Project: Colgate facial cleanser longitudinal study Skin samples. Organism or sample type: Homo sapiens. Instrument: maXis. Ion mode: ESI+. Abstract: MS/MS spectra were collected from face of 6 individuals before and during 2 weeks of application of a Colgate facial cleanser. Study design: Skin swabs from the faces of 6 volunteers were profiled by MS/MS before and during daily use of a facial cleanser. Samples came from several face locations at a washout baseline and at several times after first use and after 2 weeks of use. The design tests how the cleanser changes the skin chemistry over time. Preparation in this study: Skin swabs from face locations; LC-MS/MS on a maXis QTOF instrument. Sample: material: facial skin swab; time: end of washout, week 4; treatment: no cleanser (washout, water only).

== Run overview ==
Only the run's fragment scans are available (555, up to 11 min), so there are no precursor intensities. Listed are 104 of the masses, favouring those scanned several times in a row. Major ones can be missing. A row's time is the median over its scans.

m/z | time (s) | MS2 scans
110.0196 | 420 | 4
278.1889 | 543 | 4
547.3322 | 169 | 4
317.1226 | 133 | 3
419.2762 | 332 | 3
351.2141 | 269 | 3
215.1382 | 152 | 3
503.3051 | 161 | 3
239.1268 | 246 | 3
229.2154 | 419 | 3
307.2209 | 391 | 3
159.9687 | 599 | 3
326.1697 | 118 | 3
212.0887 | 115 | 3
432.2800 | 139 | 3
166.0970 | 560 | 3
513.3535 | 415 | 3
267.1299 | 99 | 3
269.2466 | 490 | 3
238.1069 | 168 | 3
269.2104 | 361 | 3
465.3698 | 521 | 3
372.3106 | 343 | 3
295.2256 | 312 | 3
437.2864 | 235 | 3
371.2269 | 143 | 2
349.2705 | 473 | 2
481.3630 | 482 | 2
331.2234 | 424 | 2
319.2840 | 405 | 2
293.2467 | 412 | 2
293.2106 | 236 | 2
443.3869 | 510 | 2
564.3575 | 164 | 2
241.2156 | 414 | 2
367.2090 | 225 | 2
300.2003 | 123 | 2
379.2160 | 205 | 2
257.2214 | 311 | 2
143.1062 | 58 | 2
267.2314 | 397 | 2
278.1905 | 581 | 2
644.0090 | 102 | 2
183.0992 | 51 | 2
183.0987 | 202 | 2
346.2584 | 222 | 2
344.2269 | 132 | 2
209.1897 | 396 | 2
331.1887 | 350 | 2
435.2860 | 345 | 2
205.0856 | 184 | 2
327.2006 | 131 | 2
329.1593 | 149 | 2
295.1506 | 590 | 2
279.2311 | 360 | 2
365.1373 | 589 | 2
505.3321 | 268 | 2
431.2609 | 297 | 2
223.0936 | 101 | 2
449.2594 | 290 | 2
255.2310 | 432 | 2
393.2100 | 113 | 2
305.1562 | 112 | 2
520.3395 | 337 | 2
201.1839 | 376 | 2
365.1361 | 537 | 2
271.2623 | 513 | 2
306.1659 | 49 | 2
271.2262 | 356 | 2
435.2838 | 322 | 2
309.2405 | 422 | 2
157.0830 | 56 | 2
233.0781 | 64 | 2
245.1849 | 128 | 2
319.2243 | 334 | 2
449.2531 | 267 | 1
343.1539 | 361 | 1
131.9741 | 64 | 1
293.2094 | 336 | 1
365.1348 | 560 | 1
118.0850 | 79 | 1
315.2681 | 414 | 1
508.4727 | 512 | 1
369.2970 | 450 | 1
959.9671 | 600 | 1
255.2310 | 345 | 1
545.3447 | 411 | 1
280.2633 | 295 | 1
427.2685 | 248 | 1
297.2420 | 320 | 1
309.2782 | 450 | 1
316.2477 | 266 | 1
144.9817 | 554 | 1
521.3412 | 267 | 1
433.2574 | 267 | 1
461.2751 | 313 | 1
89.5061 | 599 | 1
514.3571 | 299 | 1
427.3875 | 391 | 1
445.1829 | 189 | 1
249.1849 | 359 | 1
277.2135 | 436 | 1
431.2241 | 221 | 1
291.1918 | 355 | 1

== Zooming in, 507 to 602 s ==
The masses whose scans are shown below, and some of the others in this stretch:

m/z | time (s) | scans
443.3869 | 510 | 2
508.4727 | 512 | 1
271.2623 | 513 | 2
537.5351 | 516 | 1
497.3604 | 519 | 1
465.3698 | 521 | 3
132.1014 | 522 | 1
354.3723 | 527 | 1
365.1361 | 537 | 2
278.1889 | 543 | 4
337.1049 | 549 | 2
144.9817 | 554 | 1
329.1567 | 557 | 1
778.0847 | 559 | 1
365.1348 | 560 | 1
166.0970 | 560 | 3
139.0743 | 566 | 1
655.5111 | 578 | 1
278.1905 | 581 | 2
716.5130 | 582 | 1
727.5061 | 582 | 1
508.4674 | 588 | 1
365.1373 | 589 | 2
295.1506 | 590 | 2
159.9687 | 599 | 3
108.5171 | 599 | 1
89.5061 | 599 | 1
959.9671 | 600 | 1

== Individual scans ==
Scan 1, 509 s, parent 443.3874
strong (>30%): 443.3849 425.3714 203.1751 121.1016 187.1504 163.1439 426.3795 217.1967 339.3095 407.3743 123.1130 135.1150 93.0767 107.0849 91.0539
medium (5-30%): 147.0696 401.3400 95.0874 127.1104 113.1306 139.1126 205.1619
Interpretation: Neutral losses: C3H6 to 401.3400. The ion is C30H51O2+. Much of the strong signal is not assigned to this ion.

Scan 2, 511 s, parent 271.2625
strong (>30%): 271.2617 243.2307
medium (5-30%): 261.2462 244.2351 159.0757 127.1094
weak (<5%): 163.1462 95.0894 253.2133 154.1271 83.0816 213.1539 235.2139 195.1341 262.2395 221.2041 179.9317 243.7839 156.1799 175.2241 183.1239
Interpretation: Neutral losses: C2H4 to 243.2307. Tentatively Ethyl pentadecanoate, CCCCCCCCCCCCCCC(=O)OCC or a related isomer (C17H34O2, [M+H]+). A better scan would help confirm this.

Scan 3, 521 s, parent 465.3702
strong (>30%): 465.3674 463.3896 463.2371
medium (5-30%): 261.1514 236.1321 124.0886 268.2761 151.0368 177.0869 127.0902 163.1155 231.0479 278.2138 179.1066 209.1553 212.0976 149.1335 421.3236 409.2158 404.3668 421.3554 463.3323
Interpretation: Ion formula probably C30H50NaO2+. This ion alone may not settle the call.

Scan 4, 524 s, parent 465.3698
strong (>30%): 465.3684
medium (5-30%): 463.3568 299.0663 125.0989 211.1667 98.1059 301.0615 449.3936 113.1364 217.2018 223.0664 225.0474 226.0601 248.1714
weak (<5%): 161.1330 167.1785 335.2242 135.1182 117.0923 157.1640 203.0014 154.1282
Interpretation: The ion is C30H50NaO2+. This ion alone may not settle the call.

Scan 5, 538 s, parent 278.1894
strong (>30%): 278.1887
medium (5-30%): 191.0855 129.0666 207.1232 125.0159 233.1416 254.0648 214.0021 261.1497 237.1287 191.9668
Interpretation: Ion formula probably C20H24N+.

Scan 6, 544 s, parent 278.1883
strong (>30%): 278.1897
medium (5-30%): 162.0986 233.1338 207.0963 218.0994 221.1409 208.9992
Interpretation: Ion formula probably C20H24N+. A better scan would help confirm this.

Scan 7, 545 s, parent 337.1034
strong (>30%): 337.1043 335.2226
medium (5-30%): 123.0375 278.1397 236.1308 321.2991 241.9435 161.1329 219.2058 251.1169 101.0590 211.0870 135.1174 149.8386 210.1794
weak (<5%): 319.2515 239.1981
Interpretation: Small ions: 135.1174 C10H15+.

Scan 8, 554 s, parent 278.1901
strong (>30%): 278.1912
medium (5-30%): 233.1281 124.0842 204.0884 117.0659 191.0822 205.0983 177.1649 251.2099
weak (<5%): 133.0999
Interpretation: The ion is C20H24N+.

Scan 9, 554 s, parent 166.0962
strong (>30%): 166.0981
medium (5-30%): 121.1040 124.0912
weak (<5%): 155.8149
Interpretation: Ion formula probably C8H12N3O+. A better scan would help confirm this.

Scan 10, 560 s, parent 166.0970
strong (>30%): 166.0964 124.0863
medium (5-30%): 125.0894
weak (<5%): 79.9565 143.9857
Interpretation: Neutral losses: C2H2O to 124.0863. Ion C8H12N3O+, likely [M+H]+ of C8H11N3O; structure open.

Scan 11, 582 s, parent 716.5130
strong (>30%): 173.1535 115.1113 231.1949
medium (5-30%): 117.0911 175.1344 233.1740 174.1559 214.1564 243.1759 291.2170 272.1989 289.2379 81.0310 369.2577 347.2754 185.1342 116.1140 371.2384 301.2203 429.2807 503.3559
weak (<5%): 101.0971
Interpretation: Ion formula probably C35H74NO13+. The call may need more than this one scan.

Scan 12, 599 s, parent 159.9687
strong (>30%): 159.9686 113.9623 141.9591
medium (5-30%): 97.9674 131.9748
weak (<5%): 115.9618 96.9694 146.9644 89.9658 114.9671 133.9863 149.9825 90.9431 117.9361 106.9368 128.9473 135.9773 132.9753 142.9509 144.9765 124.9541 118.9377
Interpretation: Likely inorganic or metal-containing ion.

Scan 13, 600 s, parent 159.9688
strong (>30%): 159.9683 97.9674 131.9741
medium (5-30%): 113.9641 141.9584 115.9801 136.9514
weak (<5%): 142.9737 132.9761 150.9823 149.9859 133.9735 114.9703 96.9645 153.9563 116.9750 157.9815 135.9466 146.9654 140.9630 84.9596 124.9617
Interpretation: Likely inorganic or metal-containing ion.

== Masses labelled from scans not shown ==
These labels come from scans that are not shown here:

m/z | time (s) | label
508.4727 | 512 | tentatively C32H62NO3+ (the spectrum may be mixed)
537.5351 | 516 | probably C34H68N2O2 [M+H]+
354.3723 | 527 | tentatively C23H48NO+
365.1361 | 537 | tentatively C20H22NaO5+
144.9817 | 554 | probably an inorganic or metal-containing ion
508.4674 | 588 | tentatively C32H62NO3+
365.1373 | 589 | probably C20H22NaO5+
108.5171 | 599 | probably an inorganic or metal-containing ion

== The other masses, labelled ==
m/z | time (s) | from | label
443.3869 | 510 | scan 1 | probably C30H51O2+ (the spectrum may be mixed)
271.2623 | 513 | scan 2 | tentatively Ethyl pentadecanoate or an isomer, C17H34O2 [M+H]+
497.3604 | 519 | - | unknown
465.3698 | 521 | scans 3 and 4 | tentatively C30H50NaO2+
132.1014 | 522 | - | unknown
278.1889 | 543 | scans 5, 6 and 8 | tentatively C20H24N+
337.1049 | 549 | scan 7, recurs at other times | unknown (perhaps background, or a peak's tail)
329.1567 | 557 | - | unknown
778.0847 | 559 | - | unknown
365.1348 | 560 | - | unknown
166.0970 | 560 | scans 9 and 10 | probably C8H11N3O [M+H]+
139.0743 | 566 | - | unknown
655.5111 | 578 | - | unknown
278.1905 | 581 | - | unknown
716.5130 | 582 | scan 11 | tentatively C35H74NO13+
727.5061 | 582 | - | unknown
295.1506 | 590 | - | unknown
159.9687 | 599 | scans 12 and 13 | probably an inorganic or metal-containing ion
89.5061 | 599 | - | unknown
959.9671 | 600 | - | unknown